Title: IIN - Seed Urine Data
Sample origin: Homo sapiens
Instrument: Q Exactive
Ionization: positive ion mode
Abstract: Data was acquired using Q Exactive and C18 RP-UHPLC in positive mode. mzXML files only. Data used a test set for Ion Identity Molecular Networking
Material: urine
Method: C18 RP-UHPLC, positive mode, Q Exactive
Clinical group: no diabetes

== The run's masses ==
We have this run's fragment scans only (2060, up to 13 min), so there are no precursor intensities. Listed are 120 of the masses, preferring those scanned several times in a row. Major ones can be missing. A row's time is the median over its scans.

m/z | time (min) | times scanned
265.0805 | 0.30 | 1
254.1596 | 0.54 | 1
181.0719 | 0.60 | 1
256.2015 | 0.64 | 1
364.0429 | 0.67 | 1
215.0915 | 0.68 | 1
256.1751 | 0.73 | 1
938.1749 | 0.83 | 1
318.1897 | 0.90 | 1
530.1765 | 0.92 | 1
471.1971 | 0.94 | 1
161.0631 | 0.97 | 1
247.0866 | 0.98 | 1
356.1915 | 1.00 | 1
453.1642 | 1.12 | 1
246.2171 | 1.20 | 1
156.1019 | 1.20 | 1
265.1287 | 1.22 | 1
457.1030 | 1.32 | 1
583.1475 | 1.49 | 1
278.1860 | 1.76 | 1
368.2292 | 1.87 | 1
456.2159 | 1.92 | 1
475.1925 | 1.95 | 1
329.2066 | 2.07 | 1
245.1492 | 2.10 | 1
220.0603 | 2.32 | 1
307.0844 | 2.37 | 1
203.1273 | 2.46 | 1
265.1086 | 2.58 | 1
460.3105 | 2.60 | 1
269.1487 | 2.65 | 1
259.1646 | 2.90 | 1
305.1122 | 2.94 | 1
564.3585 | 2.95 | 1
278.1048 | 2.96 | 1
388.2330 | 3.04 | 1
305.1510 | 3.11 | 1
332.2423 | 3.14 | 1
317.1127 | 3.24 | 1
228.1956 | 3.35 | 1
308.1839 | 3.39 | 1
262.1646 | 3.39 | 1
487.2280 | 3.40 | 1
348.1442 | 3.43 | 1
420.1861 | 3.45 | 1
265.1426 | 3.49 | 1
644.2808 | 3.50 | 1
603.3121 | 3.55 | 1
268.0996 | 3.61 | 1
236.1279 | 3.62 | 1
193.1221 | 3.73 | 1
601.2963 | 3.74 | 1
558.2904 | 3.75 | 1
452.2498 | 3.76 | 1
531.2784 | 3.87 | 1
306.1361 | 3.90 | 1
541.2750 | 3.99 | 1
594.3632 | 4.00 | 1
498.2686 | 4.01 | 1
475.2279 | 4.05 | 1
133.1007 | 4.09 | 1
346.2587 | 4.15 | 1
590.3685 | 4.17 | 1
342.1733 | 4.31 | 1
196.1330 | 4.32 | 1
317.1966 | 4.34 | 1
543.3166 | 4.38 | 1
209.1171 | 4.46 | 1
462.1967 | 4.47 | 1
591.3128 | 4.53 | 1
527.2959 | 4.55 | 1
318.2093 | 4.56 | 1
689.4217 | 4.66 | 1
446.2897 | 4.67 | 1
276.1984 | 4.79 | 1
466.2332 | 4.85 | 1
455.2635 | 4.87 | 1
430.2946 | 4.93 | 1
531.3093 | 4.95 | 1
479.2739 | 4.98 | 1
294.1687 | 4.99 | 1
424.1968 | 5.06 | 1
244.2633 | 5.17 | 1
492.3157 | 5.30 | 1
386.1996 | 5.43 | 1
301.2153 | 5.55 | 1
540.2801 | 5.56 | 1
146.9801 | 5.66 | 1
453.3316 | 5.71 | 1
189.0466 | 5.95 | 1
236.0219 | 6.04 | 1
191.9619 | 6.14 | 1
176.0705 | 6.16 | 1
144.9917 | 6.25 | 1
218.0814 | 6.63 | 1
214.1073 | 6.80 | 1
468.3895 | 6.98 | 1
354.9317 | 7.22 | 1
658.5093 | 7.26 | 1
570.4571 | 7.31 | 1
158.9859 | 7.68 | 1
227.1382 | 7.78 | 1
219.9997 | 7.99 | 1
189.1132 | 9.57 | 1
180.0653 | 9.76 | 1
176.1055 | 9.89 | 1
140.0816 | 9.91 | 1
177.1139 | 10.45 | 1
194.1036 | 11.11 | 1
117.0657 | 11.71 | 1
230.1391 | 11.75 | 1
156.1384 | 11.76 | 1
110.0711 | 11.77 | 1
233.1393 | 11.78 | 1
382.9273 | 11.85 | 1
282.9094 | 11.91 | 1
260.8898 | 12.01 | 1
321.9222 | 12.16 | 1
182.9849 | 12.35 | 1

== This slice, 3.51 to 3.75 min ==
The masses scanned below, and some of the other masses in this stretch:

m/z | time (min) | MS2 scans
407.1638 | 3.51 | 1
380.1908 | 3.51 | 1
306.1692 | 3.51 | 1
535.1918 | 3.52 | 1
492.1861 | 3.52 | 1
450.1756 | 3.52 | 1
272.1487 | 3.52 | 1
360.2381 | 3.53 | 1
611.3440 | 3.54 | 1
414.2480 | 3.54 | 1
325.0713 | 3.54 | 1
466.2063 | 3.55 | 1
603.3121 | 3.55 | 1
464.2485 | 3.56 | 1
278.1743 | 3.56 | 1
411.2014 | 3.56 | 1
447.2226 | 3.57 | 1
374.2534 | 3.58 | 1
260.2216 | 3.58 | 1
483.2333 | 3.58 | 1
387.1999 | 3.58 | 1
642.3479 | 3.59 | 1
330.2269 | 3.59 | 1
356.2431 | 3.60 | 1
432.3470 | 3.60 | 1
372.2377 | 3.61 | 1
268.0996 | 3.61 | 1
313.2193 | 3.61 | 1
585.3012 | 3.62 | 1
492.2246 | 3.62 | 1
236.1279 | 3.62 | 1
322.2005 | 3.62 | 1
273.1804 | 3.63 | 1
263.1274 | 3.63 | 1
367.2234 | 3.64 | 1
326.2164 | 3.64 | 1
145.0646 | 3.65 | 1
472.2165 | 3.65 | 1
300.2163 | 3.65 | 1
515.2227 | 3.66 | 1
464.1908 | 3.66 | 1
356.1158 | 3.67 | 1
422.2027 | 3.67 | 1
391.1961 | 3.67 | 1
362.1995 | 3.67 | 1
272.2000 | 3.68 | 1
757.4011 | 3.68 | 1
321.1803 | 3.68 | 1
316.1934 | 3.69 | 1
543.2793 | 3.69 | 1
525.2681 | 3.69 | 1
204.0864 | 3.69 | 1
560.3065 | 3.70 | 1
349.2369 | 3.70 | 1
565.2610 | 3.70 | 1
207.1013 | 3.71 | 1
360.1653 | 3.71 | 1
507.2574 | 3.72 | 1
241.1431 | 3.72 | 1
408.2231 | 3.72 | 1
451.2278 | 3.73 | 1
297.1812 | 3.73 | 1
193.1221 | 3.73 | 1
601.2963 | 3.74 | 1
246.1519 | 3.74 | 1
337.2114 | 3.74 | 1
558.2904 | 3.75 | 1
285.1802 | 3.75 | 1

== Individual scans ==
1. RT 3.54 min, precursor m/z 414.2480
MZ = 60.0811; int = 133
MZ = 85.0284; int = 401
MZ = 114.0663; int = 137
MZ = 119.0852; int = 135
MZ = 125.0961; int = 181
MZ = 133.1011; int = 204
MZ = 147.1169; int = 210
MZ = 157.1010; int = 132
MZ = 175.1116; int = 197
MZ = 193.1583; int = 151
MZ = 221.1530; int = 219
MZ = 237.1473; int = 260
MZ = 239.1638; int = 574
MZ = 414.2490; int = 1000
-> Composition C21H36NO7+; not identified further. (p = 0.93).
Annotated peaks: 414.2490: C21H36NO7+ (precursor); 239.1638: C14H23O3+; 221.1530: C14H21O2+; 193.1583: C13H21O+; 175.1116: C12H15O+; 157.1010: C12H13+; 147.1169: C11H15+; 133.1011: C10H13+; 125.0961: C8H13O+; 119.0852: C9H11+; 85.0284: C4H5O2+; 60.0811: C3H10N+

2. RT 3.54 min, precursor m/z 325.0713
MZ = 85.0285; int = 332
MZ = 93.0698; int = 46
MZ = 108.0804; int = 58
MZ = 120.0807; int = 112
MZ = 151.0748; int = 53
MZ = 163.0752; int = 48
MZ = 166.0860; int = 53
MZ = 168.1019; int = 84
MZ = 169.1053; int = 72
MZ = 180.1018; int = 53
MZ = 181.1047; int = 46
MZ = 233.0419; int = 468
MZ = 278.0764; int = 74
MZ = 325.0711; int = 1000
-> Small ions: 120.0807 C8H10N+, 108.0804 C7H10N+, 93.0698 C7H9+, 85.0285 C4H5O2+. Often a marker: 120.0807 (phenylalanine immonium); isomers are possible.

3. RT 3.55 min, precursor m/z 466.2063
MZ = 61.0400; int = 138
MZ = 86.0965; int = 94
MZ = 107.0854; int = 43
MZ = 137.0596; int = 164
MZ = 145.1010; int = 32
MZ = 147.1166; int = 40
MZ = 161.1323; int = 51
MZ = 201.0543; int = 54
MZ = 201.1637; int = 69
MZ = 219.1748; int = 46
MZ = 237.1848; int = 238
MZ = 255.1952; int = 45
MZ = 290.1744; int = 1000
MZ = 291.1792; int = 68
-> C23H32NO9+; most likely C23H31NO9 as [M+H]+. No structure assigned. (p = 0.94).
Annotated peaks: 290.1744: C17H24NO3+; 255.1952: C15H27O3+; 237.1848: C15H25O2+; 219.1748: C15H23O+; 201.1637: C15H21+; 201.0543: C12H9O3+; 161.1323: C12H17+; 147.1166: C11H15+; 137.0596: C8H9O2+; 107.0854: C8H11+; 86.0965: C5H12N+

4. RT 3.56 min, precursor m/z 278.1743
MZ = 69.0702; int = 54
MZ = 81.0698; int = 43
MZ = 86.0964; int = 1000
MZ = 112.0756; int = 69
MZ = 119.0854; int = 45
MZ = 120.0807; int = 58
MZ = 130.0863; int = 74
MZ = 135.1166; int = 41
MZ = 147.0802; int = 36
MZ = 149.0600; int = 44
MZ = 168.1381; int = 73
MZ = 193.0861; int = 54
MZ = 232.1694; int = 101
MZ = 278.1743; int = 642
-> [M+H]+ of C16H23NO3; a weak lead is O=C(CCCCc1ccc(O)c(O)c1)N1CCCCC1 or something close to it. (p = 0.51).
Annotated peaks: 278.1743: C16H24NO3+ (precursor); 232.1694: C15H22NO+; 193.0861: C11H13O3+; 168.1381: C10H18NO+; 149.0600: C9H9O2+; 135.1166: C10H15+; 130.0863: C6H12NO2+; 120.0807: C8H10N+; 119.0854: C9H11+; 112.0756: C6H10NO+; 86.0964: C5H12N+; 81.0698: C6H9+; 69.0702: C5H9+
Chance of each structure for C16H23NO3 [M+H]+: O=C(CCCCc1ccc(O)c(O)c1)N1CCCCC1, p=0.44; not listed, p=0.56

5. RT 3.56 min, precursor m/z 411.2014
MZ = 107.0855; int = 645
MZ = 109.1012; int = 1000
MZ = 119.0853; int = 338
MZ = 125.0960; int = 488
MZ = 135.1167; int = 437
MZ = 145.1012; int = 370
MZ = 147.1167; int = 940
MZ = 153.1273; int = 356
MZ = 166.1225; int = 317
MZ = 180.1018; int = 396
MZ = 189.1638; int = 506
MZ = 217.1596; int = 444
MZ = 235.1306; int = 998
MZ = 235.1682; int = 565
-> Ion formula probably C21H31O8+. (p = 0.56).
Annotated peaks: 235.1682: C15H23O2+; 217.1596: C15H21O+; 189.1638: C14H21+; 153.1273: C10H17O+; 147.1167: C11H15+; 145.1012: C11H13+; 135.1167: C10H15+; 125.0960: C8H13O+; 119.0853: C9H11+; 109.1012: C8H13+; 107.0855: C8H11+

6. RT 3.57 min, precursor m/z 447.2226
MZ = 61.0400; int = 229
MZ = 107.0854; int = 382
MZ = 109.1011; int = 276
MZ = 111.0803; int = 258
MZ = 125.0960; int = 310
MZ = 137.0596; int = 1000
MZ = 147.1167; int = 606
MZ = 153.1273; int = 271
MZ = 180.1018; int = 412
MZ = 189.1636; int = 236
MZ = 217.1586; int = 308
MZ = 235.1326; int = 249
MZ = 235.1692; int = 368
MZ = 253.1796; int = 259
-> C21H35O10+; most likely C21H34O10 as [M+H]+. No structure assigned. (p = 0.79).
Annotated peaks: 253.1796: C15H25O3+; 235.1692: C15H23O2+; 235.1326: C14H19O3+; 217.1586: C15H21O+; 189.1636: C14H21+; 153.1273: C10H17O+; 147.1167: C11H15+; 137.0596: C8H9O2+; 125.0960: C8H13O+; 111.0803: C7H11O+; 109.1011: C8H13+; 107.0854: C8H11+

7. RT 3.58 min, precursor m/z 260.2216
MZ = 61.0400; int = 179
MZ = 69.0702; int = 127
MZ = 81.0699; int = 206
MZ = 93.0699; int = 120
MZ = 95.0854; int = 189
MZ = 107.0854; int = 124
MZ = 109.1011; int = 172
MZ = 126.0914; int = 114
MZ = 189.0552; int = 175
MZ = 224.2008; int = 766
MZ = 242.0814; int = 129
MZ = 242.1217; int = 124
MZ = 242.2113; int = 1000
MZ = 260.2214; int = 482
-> Ion formula probably C14H30NO3+. (p = 0.84).
Annotated peaks: 260.2214: C14H30NO3+ (precursor); 242.2113: C14H28NO2+; 224.2008: C14H26NO+; 109.1011: C8H13+; 107.0854: C8H11+; 95.0854: C7H11+; 93.0699: C7H9+; 81.0699: C6H9+; 69.0702: C5H9+

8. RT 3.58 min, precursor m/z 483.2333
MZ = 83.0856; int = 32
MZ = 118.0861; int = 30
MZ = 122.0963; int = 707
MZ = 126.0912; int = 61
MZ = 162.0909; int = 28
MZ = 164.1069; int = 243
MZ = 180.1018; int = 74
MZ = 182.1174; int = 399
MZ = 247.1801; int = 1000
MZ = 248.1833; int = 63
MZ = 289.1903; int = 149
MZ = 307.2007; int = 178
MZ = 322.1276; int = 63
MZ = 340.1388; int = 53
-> Ion formula probably C23H35N2O9+. This ion alone may not settle the call. (p = 0.89).
Annotated peaks: 340.1388: C16H22NO7+; 322.1276: C16H20NO6+; 307.2007: C17H27N2O3+; 289.1903: C17H25N2O2+; 247.1801: C15H23N2O+; 182.1174: C10H16NO2+; 180.1018: C10H14NO2+; 164.1069: C10H14NO+; 126.0912: C7H12NO+; 122.0963: C8H12N+

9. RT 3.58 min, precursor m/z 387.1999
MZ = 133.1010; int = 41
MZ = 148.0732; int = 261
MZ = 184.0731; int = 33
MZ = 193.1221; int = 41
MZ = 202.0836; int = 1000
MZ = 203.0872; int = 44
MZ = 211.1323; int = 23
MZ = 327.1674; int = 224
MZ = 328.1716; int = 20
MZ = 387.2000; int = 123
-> Ion formula probably C19H31O8+. This scan alone may not settle the call. (p = 0.61).
Annotated peaks: 387.2000: C19H31O8+ (precursor); 193.1221: C12H17O2+; 133.1010: C10H13+

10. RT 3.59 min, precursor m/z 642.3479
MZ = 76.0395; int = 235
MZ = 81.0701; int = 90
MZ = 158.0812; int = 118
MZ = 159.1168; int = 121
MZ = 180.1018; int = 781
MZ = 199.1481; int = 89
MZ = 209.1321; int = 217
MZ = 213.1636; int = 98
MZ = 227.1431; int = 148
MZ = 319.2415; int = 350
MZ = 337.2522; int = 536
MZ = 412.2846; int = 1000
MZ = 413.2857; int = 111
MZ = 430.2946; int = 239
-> [M+H]+ of C32H51NO12; a weak lead is CC(CCC(=O)NCC(=O)O)C1CCC2C3C(O)CC4CC(OC5OC(C(=O)O)C(O)C(O)C5O)CCC4(C)C3CC(O)C12C or something close to it. (p = 0.52). Likely class: Steroids and steroid derivatives.
Annotated peaks: 430.2946: C26H40NO4+; 412.2846: C26H38NO3+; 337.2522: C24H33O+; 319.2415: C24H31+; 227.1431: C16H19O+; 213.1636: C16H21+; 209.1321: C16H17+; 199.1481: C15H19+; 180.1018: C10H14NO2+; 159.1168: C12H15+; 158.0812: C7H12NO3+; 81.0701: C6H9+; 76.0395: C2H6NO2+
Chance of each structure for C32H51NO12 [M+H]+: CC(CCC(=O)NCC(=O)O)C1CCC2C3C(O)CC4CC(OC5OC(C(=O)O)C(O)C(O)C5O)CCC4(C)C3CC(O)C12C, p=0.19; CC(CCC(=O)NCC(=O)O)C1CCC2C3CCC4CC(OC5OC(C(=O)O)C(O)C(O)C5O)CC(O)C4(C)C3CC(O)C12C, p=0.04; CC(CCC(=O)NCC(=O)O)C1CCC2C3C(O)CC4CC(O)CCC4(C)C3CC(OC3OC(C(=O)O)C(O)C(O)C3O)C12C (in silico), p=0.03; not listed, p=0.74

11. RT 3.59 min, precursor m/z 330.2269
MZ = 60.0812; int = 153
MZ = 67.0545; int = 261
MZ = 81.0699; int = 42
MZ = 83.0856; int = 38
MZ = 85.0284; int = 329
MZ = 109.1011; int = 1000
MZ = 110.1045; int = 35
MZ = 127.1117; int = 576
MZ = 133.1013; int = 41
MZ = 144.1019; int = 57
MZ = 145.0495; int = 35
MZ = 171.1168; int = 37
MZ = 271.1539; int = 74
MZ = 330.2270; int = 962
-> C17H32NO5+; most likely C17H31NO5 as [M+H]+. No structure assigned. (p = 0.89).
Annotated peaks: 330.2270: C17H32NO5+ (precursor); 271.1539: C14H23O5+; 144.1019: C7H14NO2+; 133.1013: C10H13+; 127.1117: C8H15O+; 109.1011: C8H13+; 85.0284: C4H5O2+; 81.0699: C6H9+; 67.0545: C5H7+; 60.0812: C3H10N+

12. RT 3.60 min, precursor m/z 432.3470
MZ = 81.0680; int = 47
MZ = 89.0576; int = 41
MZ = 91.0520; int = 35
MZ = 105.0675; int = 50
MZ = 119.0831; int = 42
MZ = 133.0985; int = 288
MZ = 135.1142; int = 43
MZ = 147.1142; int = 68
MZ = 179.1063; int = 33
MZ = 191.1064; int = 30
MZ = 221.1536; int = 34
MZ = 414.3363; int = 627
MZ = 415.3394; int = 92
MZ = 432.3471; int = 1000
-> Composition C27H46NO3+; not identified further. (p = 1.00).
Annotated peaks: 432.3471: C27H46NO3+ (precursor); 414.3363: C27H44NO2+; 221.1536: C14H21O2+; 191.1064: C12H15O2+; 179.1063: C11H15O2+

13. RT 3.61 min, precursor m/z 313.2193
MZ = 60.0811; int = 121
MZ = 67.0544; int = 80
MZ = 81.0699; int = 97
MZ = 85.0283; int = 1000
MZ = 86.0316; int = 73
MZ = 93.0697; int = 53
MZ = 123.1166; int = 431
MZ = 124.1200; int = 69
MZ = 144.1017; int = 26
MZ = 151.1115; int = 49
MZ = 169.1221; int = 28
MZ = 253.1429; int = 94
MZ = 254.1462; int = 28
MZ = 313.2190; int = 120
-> Ion formula probably C17H30NO4+. The selected precursor is its M+1 isotope peak. (p = 0.58)

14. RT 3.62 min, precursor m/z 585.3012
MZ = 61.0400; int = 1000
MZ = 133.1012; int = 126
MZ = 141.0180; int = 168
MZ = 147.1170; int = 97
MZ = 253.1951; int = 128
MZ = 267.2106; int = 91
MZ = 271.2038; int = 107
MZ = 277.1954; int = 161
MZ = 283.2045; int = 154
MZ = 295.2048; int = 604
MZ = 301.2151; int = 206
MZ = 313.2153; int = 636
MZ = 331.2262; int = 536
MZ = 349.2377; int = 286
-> Small ions: 147.1170 C11H15+, 133.1012 C10H13+. Ranked ion formulas (unconfirmed): C28H45N2O11+, score 0.29.

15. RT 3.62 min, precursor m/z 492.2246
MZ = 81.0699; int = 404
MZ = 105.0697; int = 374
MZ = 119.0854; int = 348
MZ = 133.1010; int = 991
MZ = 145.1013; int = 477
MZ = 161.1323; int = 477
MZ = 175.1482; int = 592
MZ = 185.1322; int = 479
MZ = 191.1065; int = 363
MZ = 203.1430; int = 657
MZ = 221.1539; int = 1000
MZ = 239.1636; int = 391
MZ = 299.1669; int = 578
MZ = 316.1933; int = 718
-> Precursor loses C6H8O6 to 316.1933. Small ions: 161.1323 C12H17+, 145.1013 C11H13+, 133.1010 C10H13+, 119.0854 C9H11+, 105.0697 C8H9+, 81.0699 C6H9+. Ranked ion formulas (unconfirmed): C22H38NO9S+, score 0.24.

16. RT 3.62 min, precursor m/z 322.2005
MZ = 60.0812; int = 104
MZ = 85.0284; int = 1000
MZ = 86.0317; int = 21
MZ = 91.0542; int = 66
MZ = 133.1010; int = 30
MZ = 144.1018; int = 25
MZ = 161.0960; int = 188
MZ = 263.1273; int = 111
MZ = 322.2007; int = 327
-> C18H28NO4+; most likely C18H27NO4 as [M+H]+. No structure assigned. (p = 0.84). Likely class: Fatty Acyls.
Annotated peaks: 322.2007: C18H28NO4+ (precursor); 263.1273: C15H19O4+; 161.0960: C11H13O+; 91.0542: C7H7+; 85.0284: C4H5O2+; 60.0812: C3H10N+

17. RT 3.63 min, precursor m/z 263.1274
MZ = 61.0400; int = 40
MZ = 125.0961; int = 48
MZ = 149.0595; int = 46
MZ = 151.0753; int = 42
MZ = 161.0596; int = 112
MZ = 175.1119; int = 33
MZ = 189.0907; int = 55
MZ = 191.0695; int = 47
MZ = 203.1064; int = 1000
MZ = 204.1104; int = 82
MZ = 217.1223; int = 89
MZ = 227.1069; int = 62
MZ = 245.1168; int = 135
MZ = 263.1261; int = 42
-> Composition C15H19O4+; not identified further. (p = 1.00).
Annotated peaks: 263.1261: C15H19O4+ (precursor); 245.1168: C15H17O3+; 227.1069: C15H15O2+; 217.1223: C14H17O2+; 203.1064: C13H15O2+; 191.0695: C11H11O3+; 189.0907: C12H13O2+; 161.0596: C10H9O2+; 151.0753: C9H11O2+; 149.0595: C9H9O2+; 125.0961: C8H13O+

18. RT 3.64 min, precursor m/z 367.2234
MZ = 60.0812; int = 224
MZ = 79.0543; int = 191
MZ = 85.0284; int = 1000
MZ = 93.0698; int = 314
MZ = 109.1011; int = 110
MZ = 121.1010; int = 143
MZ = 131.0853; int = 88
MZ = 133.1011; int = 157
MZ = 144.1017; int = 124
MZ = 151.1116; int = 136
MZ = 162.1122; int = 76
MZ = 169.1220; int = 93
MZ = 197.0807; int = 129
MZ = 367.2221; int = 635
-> Small ions: 162.1122 C7H16NO3+, 151.1116 C10H15O+, 144.1017 C7H14NO2+, 133.1011 C10H13+, 131.0853 C10H11+, 121.1010 C9H13+, 109.1011 C8H13+, 93.0698 C7H9+, 85.0284 C4H5O2+, 79.0543 C6H7+, 60.0812 C3H10N+. Often a marker: 85.0284 (the acylcarnitine marker); isomers are possible. Ranked ion formulas (unconfirmed): C19H31N2O5+, score 0.12.

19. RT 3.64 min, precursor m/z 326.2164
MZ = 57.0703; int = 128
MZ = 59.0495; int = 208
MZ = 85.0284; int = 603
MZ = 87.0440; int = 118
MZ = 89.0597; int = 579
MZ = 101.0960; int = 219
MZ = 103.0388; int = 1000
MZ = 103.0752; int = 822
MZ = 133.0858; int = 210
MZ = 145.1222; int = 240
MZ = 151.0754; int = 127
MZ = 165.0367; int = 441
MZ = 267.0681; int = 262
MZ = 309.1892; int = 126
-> C14H32NO7+; most likely C14H28O7 as [M+NH4]+. No structure assigned. (p = 0.94).
Annotated peaks: 151.0754: C9H11O2+; 145.1222: C8H17O2+; 133.0858: C6H13O3+; 103.0752: C5H11O2+; 103.0388: C4H7O3+; 101.0960: C6H13O+; 89.0597: C4H9O2+; 87.0440: C4H7O2+; 85.0284: C4H5O2+; 59.0495: C3H7O+; 57.0703: C4H9+
Chance of each structure for C14H28O7 [M+NH4]+: 2-[2-[2-[2-(2-butoxyethoxy)ethoxy]ethoxy]ethoxy]acetic acid, CCCCOCCOCCOCCOCCOCC(=O)O, p=0.46; not listed, p=0.54

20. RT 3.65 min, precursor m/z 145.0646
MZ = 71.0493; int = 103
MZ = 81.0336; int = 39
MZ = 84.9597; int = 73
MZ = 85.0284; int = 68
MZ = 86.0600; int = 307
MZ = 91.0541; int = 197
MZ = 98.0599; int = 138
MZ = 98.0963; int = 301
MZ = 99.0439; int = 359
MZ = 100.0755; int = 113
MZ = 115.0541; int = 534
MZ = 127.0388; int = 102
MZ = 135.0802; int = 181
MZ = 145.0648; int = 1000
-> Ion formula probably C10H9O+.

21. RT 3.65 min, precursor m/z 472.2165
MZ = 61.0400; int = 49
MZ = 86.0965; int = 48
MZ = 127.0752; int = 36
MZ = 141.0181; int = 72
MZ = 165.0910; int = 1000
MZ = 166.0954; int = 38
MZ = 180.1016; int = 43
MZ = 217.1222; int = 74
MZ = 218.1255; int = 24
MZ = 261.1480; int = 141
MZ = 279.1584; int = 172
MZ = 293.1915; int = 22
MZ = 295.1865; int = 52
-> Likely alpha-CEHC glucuronide, Cc1c(C)c2c(c(C)c1OC1OC(C(=O)O)C(O)C(O)C1O)CCC(C)(CCC(=O)O)O2 or a close isomer (C22H30O10, [M+NH4]+). (p = 0.84). Likely class: Organooxygen compounds.
Annotated peaks: 279.1584: C16H23O4+; 261.1480: C16H21O3+; 217.1222: C14H17O2+; 180.1016: C10H14NO2+; 165.0910: C10H13O2+; 141.0181: C6H5O4+
Chance of each structure for C22H30O10 [M+NH4]+: alpha-CEHC glucuronide, Cc1c(C)c2c(c(C)c1OC1OC(C(=O)O)C(O)C(O)C1O)CCC(C)(CCC(=O)O)O2, p=0.35; not listed, p=0.65

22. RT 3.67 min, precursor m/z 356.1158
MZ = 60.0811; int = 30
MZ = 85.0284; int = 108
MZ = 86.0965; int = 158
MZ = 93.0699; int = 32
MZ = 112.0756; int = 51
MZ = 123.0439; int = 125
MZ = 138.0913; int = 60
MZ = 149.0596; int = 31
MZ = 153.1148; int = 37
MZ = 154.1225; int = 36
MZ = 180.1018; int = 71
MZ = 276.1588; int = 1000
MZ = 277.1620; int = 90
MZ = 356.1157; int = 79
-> C16H22NO6S+; most likely C16H21NO6S as [M+H]+. No structure assigned. (p = 0.93). Likely class: Organic sulfuric acids and derivatives.
Annotated peaks: 356.1157: C16H22NO6S+ (precursor); 276.1588: C16H22NO3+; 180.1018: C10H14NO2+; 138.0913: C8H12NO+; 123.0439: C7H7O2+; 112.0756: C6H10NO+; 86.0965: C5H12N+; 85.0284: C4H5O2+
Chance of each structure for C16H21NO6S [M+H]+: O=C(C=CCCc1ccc(OS(=O)(=O)O)c(O)c1)N1CCCCC1 (in silico), p=0.09; O=C(C=CCCc1ccc(O)c(OS(=O)(=O)O)c1)N1CCCCC1 (in silico), p=0.06; not listed, p=0.85

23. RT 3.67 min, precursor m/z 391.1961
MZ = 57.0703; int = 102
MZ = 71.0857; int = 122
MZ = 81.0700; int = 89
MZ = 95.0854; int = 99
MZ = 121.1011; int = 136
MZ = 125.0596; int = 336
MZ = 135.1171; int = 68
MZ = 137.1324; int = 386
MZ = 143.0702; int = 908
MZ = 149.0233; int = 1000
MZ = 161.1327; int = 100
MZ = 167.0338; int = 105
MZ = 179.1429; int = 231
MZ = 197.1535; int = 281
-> C18H31O9+; most likely C18H30O9 as [M+H]+. No structure assigned. (p = 0.95).
Annotated peaks: 197.1535: C12H21O2+; 179.1429: C12H19O+; 167.0338: C8H7O4+; 161.1327: C12H17+; 149.0233: C8H5O3+; 143.0702: C7H11O3+; 137.1324: C10H17+; 135.1171: C10H15+; 125.0596: C7H9O2+; 121.1011: C9H13+; 95.0854: C7H11+; 81.0700: C6H9+; 71.0857: C5H11+; 57.0703: C4H9+

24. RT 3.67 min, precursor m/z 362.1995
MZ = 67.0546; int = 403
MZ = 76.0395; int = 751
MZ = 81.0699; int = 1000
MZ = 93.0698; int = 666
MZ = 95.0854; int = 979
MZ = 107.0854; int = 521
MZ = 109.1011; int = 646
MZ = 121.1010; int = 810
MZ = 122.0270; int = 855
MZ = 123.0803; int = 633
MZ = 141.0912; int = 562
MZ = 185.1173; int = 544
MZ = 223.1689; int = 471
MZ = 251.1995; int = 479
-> Ion formula probably C17H32NO5S+. (p = 0.81).
Annotated peaks: 251.1995: C16H27O2+; 223.1689: C14H23O2+; 185.1173: C10H17O3+; 141.0912: C8H13O2+; 123.0803: C8H11O+; 122.0270: C3H8NO2S+; 121.1010: C9H13+; 109.1011: C8H13+; 107.0854: C8H11+; 95.0854: C7H11+; 93.0698: C7H9+; 81.0699: C6H9+; 76.0395: C2H6NO2+; 67.0546: C5H7+

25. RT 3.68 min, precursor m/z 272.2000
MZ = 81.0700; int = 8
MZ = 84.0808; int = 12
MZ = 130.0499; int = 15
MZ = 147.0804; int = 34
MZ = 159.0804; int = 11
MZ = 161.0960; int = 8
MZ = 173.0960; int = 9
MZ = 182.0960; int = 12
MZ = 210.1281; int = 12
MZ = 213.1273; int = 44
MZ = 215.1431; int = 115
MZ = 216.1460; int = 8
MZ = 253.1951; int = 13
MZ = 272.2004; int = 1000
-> [M+H]+ of C18H25NO; best candidate, uncertain: Dextromethorphan, COc1ccc2c(c1)C13CCCCC1C(C2)N(C)CC3. (p = 0.61). Likely class: Morphinans.
Annotated peaks: 272.2004: C18H26NO+ (precursor); 215.1431: C15H19O+; 213.1273: C15H17O+; 210.1281: C15H16N+; 173.0960: C12H13O+; 161.0960: C11H13O+; 159.0804: C11H11O+; 147.0804: C10H11O+; 84.0808: C5H10N+; 81.0700: C6H9+
Chance of each structure for C18H25NO [M+H]+: Dextromethorphan, COc1ccc2c(c1)C13CCCCC1C(C2)N(C)CC3, p=0.61; CC1CCC23CCN(C)C(Cc4ccc(O)cc42)C3C1, p=0.06; Cc1cc(O)cc2c1CC1C3CCCCC23CCN1C, p=0.05; COc1ccc2c(c1)CC1N(C)CCC13CCCCC23, p=0.04; CN1CCC23CCCCC2(C)C1Cc1ccc(O)cc13, p=0.03; not listed, p=0.21

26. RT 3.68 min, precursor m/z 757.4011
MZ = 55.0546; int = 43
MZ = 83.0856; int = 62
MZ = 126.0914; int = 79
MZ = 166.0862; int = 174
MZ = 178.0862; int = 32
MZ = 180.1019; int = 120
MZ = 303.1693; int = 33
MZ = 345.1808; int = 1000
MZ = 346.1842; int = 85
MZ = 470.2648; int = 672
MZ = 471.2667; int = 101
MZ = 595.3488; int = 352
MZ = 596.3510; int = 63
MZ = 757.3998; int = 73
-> Ion formula probably C39H57N4O11+. (p = 0.51).
Annotated peaks: 757.3998: C39H57N4O11+ (precursor); 595.3488: C33H47N4O6+; 470.2648: C26H36N3O5+; 345.1808: C19H25N2O4+; 180.1019: C10H14NO2+; 166.0862: C9H12NO2+; 126.0914: C7H12NO+; 83.0856: C6H11+; 55.0546: C4H7+

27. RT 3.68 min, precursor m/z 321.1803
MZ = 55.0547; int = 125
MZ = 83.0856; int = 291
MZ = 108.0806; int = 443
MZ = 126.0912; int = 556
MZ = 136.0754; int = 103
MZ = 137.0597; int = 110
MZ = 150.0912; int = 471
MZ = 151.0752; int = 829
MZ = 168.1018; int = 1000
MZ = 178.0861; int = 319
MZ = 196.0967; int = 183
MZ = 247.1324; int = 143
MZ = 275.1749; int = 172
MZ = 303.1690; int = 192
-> C17H25N2O4+; most likely C17H24N2O4 as [M+H]+. No structure assigned. This scan alone may not settle the call. (p = 0.82).
Annotated peaks: 303.1690: C17H23N2O3+; 275.1749: C16H23N2O2+; 247.1324: C15H19O3+; 196.0967: C10H14NO3+; 178.0861: C10H12NO2+; 168.1018: C9H14NO2+; 151.0752: C9H11O2+; 150.0912: C9H12NO+; 137.0597: C8H9O2+; 136.0754: C8H10NO+; 126.0912: C7H12NO+; 108.0806: C7H10N+; 83.0856: C6H11+; 55.0547: C4H7+

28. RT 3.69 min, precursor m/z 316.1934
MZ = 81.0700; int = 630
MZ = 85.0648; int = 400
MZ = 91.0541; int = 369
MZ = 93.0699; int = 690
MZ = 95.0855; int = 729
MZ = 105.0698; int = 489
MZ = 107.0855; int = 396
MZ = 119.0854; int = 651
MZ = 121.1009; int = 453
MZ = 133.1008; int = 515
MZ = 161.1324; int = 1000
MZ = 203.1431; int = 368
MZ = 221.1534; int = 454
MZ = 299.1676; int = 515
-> Ion formula probably C16H30NO3S+. (p = 0.78).
Annotated peaks: 299.1676: C16H27O3S+; 221.1534: C14H21O2+; 203.1431: C14H19O+; 161.1324: C12H17+; 133.1008: C10H13+; 121.1009: C9H13+; 119.0854: C9H11+; 107.0855: C8H11+; 105.0698: C8H9+; 95.0855: C7H11+; 93.0699: C7H9+; 91.0541: C7H7+; 85.0648: C5H9O+; 81.0700: C6H9+

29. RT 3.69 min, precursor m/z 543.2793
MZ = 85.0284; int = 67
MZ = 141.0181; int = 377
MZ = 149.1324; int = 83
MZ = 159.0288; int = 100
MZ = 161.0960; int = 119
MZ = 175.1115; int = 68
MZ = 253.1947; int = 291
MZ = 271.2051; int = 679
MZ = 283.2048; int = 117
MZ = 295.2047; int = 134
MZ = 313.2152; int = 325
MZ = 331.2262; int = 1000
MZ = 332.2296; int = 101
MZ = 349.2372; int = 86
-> C27H43O11+; most likely C27H42O11 as [M+H]+. No structure assigned. (p = 0.91). Likely class: Steroids and steroid derivatives.
Annotated peaks: 349.2372: C21H33O4+; 331.2262: C21H31O3+; 313.2152: C21H29O2+; 295.2047: C21H27O+; 283.2048: C20H27O+; 271.2051: C19H27O+; 253.1947: C19H25+; 175.1115: C12H15O+; 161.0960: C11H13O+; 159.0288: C6H7O5+; 149.1324: C11H17+; 141.0181: C6H5O4+; 85.0284: C4H5O2+
Chance of each structure for C27H42O11 [M+H]+: CC12CCC(OC3OC(C(=O)O)C(O)C(O)C3O)CC1CCC1C2C(=O)CC2(C)C1CCC2(O)C(O)CO, p=0.23; Cortolone-3-glucuronide, CC12CC(OC3OC(C(=O)O)C(O)C(O)C3O)CCC1CCC1C2C(=O)CC2(C)C1CCC2(O)C(O)CO, p=0.13; CC12CCC(O)CC1CCC1C2C(O)CC2(C)C1CCC2(O)C(=O)COC1OC(C(=O)O)C(O)C(O)C1O, p=0.05; not listed, p=0.59

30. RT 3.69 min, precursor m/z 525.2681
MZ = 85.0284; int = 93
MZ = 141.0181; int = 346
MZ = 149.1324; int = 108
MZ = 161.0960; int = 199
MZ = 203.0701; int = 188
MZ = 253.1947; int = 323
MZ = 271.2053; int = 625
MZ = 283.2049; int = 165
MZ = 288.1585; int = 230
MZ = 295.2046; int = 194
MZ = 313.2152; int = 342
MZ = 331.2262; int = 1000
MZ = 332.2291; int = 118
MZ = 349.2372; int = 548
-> Elutes with scan 29, and together they fit one molecule, C27H42O11, as [M+H]+ there and [M+H-H2O]+ here. Going by this scan only: [M+H]+ of C27H40O10; a weak lead is CC12CC(=O)C3C(CCC4CC(O)CCC43C)C1CCC2C(=O)COC1OC(C(=O)O)C(O)C(O)C1O or something close to it. (p = 0.50). Likely class: Steroids and steroid derivatives.
Annotated peaks: 349.2372: C21H33O4+; 331.2262: C21H31O3+; 313.2152: C21H29O2+; 295.2046: C21H27O+; 283.2049: C20H27O+; 271.2053: C19H27O+; 253.1947: C19H25+; 203.0701: C12H11O3+; 161.0960: C11H13O+; 149.1324: C11H17+; 141.0181: C6H5O4+; 85.0284: C4H5O2+
Chance of each structure for C27H40O10 [M+H]+: CC12CC(=O)C3C(CCC4CC(O)CCC43C)C1CCC2C(=O)COC1OC(C(=O)O)C(O)C(O)C1O, p=0.28; not listed, p=0.72

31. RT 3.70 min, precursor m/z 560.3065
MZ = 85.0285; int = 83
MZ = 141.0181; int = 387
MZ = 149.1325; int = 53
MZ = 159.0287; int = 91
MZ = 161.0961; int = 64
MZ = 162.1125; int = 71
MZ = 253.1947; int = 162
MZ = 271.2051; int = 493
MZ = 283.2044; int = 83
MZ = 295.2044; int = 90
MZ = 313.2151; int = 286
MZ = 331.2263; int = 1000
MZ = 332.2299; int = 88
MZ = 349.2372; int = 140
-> Elutes with scan 29, and together they fit one molecule, C27H42O11, as [M+H]+ there and [M+NH4]+ here. The ion is then C27H46NO11+.
Annotated peaks: 349.2372: C21H33O4+; 331.2263: C21H31O3+; 295.2044: C21H27O+; 283.2044: C20H27O+; 271.2051: C19H27O+; 253.1947: C19H25+; 162.1125: C7H16NO3+; 161.0961: C11H13O+; 159.0287: C6H7O5+; 149.1325: C11H17+; 141.0181: C6H5O4+; 85.0285: C4H5O2+
Chance of each structure for C27H42O11 [M+NH4]+: Cortolone-3-glucuronide, CC12CC(OC3OC(C(=O)O)C(O)C(O)C3O)CCC1CCC1C2C(=O)CC2(C)C1CCC2(O)C(O)CO, p=0.44; CC12CCC(OC3OC(C(=O)O)C(O)C(O)C3O)CC1CCC1C2C(=O)CC2(C)C1CCC2(O)C(O)CO, p=0.18; not listed, p=0.38

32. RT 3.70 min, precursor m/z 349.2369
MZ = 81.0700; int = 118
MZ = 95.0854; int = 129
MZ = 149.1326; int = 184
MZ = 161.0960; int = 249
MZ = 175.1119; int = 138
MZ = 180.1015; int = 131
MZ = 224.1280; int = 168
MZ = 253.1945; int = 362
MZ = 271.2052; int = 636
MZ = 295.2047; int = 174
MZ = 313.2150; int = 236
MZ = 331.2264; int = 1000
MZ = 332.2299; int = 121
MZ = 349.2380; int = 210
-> Composition C21H33O4+; not identified further. (p = 1.00). Likely class: Steroids and steroid derivatives.
Annotated peaks: 349.2380: C21H33O4+ (precursor); 331.2264: C21H31O3+; 313.2150: C21H29O2+; 295.2047: C21H27O+; 271.2052: C19H27O+; 253.1945: C19H25+; 175.1119: C12H15O+; 161.0960: C11H13O+; 149.1326: C11H17+; 95.0854: C7H11+; 81.0700: C6H9+

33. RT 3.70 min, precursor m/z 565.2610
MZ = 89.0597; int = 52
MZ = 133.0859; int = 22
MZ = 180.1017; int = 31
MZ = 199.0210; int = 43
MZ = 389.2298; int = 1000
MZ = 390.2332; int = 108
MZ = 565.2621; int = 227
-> Appears at about the same time as scan 29, and the two masses fit one molecule, C27H42O11, as [M+H]+ there and [M+Na]+ here. So this ion is probably C27H42NaO11+.
Annotated peaks: 565.2621: C27H42NaO11+ (precursor); 389.2298: C21H34NaO5+; 199.0210: C6H8NaO6+; 89.0597: C4H9O2+
Chance of each structure for C27H42O11 [M+Na]+: Cortolone-3-glucuronide, CC12CC(OC3OC(C(=O)O)C(O)C(O)C3O)CCC1CCC1C2C(=O)CC2(C)C1CCC2(O)C(O)CO, p=0.21; CC12CCC(O)CC1CCC1C2C(O)CC2(C)C1CCC2(O)C(=O)COC1OC(C(=O)O)C(O)C(O)C1O, p=0.11; CC12CCC(OC3OC(C(=O)O)C(O)C(O)C3O)CC1CCC1C2C(O)CC2(C)C1CCC2(O)C(=O)CO, p=0.08; CC12CC(=O)C(OC3OC(C(=O)O)C(O)C(O)C3O)CC1CCC1C2C(O)CC2(C)C1CCC2(O)CCO, p=0.05; not listed, p=0.55

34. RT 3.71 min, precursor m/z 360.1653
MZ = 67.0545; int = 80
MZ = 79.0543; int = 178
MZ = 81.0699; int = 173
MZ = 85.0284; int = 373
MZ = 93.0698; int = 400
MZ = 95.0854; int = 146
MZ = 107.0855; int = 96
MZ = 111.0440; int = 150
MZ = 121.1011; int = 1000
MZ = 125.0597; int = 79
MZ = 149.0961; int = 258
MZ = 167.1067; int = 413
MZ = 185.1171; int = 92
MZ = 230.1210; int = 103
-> C16H26NO8+; most likely C16H22O8 as [M+NH4]+. No structure assigned. (p = 0.98).
Annotated peaks: 185.1171: C10H17O3+; 167.1067: C10H15O2+; 149.0961: C10H13O+; 125.0597: C7H9O2+; 121.1011: C9H13+; 111.0440: C6H7O2+; 107.0855: C8H11+; 95.0854: C7H11+; 93.0698: C7H9+; 85.0284: C4H5O2+; 81.0699: C6H9+; 79.0543: C6H7+; 67.0545: C5H7+

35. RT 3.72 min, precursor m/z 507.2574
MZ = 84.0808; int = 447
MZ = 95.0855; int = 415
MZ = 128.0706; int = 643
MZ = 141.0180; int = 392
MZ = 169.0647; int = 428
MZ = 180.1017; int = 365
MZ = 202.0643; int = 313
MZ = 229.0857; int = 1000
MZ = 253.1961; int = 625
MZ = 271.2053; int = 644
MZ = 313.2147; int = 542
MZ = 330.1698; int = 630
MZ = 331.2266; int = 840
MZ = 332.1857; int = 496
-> Precursor loses C6H8O6 to 331.2266. Small ions: 128.0706 C6H10NO2+, 95.0855 C7H11+, 84.0808 C5H10N+. Often a marker: 84.0808 (lysine or pipecolate immonium); isomers are possible.

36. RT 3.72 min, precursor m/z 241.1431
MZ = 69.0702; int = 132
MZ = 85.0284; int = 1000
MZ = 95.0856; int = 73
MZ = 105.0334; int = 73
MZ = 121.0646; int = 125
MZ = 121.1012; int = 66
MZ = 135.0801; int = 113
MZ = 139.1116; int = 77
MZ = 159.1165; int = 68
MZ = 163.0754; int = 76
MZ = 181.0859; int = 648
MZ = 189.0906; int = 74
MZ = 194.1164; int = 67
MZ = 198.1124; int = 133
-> C13H21O4+; most likely C13H20O4 as [M+H]+. No structure assigned. (p = 0.77).
Annotated peaks: 189.0906: C12H13O2+; 181.0859: C10H13O3+; 163.0754: C10H11O2+; 159.1165: C12H15+; 139.1116: C9H15O+; 135.0801: C9H11O+; 121.1012: C9H13+; 121.0646: C8H9O+; 105.0334: C7H5O+; 95.0856: C7H11+; 85.0284: C4H5O2+; 69.0702: C5H9+

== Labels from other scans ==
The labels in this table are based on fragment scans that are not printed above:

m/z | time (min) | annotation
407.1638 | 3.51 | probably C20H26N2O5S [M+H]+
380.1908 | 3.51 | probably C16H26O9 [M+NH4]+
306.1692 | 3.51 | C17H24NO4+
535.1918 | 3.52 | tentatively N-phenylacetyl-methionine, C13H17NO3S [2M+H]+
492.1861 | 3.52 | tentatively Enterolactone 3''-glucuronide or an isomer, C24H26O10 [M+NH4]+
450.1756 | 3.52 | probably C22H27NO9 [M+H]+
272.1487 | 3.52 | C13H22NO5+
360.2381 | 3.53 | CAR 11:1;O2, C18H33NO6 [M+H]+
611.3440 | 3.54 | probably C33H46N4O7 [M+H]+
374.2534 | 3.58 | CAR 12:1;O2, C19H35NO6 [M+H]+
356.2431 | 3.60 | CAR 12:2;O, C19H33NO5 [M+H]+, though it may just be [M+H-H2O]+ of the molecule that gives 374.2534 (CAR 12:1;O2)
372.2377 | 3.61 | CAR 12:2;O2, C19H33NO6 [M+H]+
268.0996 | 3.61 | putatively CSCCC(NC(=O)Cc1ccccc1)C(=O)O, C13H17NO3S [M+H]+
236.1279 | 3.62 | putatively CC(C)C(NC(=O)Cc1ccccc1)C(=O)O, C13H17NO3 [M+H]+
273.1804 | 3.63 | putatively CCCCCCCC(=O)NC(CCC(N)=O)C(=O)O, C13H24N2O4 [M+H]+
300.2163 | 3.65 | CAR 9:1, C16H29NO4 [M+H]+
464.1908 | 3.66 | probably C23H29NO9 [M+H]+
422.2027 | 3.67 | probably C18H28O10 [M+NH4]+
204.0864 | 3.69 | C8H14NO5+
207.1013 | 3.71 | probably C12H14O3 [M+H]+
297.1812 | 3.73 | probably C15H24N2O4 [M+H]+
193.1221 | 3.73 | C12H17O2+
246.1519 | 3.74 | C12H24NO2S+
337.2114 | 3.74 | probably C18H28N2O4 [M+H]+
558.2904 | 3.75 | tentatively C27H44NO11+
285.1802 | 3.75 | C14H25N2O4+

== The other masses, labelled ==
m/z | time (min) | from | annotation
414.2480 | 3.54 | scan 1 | C21H36NO7+
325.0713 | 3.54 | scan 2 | no label
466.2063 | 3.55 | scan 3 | probably C23H31NO9 [M+H]+
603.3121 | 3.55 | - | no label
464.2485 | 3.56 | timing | probably [M+NH4]+ of the molecule that gives 447.2226 (C21H34O10)
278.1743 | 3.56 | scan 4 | tentatively O=C(CCCCc1ccc(O)c(O)c1)N1CCCCC1 or an isomer, C16H23NO3 [M+H]+
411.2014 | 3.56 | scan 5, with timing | probably [M+H-2H2O]+ of the molecule that gives 447.2226 (C21H34O10)
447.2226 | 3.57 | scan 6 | probably C21H34O10 [M+H]+
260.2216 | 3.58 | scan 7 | tentatively C14H30NO3+
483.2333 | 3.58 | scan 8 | tentatively C23H35N2O9+
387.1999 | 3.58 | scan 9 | tentatively C19H31O8+
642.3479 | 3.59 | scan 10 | tentatively CC(CCC(=O)NCC(=O)O)C1CCC2C3C(O)CC4CC(OC5OC(C(=O)O)C(O)C(O)C5O)CCC4(C)C3CC(O)C12C or an isomer, C32H51NO12 [M+H]+
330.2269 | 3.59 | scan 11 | probably C17H31NO5 [M+H]+
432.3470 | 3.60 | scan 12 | C27H46NO3+
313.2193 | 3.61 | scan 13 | perhaps an isotope peak of C17H30NO4+
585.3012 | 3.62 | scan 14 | no label
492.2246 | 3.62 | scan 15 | no label
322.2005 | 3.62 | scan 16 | probably C18H27NO4 [M+H]+
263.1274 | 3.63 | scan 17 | C15H19O4+
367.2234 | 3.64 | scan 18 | no label
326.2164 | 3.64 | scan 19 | probably C14H28O7 [M+NH4]+
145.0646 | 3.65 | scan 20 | tentatively C10H9O+
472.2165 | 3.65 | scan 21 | likely alpha-CEHC glucuronide or an isomer, C22H30O10 [M+NH4]+
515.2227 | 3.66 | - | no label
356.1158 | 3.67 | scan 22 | probably C16H21NO6S [M+H]+
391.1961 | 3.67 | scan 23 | probably C18H30O9 [M+H]+
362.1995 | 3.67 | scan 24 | tentatively C17H32NO5S+
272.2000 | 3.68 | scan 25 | tentatively Dextromethorphan, C18H25NO [M+H]+
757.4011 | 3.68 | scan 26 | tentatively C39H57N4O11+
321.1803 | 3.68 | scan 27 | probably C17H24N2O4 [M+H]+
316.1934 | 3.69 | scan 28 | tentatively C16H30NO3S+
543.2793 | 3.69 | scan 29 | probably C27H42O11 [M+H]+
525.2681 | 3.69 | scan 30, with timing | tentatively CC12CC(=O)C3C(CCC4CC(O)CCC43C)C1CCC2C(=O)COC1OC(C(=O)O)C(O)C(O)C1O or an isomer, C27H40O10 [M+H]+, though it may just be [M+H-H2O]+ of the molecule that gives 543.2793 (C27H42O11)
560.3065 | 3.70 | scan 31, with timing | probably [M+NH4]+ of the molecule that gives 543.2793 (C27H42O11)
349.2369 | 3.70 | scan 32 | C21H33O4+
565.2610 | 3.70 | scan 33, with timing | probably [M+Na]+ of the molecule that gives 543.2793 (C27H42O11)
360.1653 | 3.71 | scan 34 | probably C16H22O8 [M+NH4]+
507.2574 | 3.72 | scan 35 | no label
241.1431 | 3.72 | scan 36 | probably C13H20O4 [M+H]+
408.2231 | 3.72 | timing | probably [M+NH4]+ of the molecule that gives 391.1961 (C18H30O9)
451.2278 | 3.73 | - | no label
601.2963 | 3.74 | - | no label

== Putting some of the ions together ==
- At 3.57 min, 3 masses probably come from one molecule, C21H34O10: 447.2226 [M+H]+, 464.2485 [M+NH4]+ and 411.2014 [M+H-2H2O]+.
- At 3.67 min, 2 masses probably come from one molecule, C18H30O9: 391.1961 [M+H]+ and 408.2231 [M+NH4]+.
- At 3.69 min, 3 masses probably come from one molecule, C27H42O11: 543.2793 [M+H]+, 565.2610 [M+Na]+ and 560.3065 [M+NH4]+.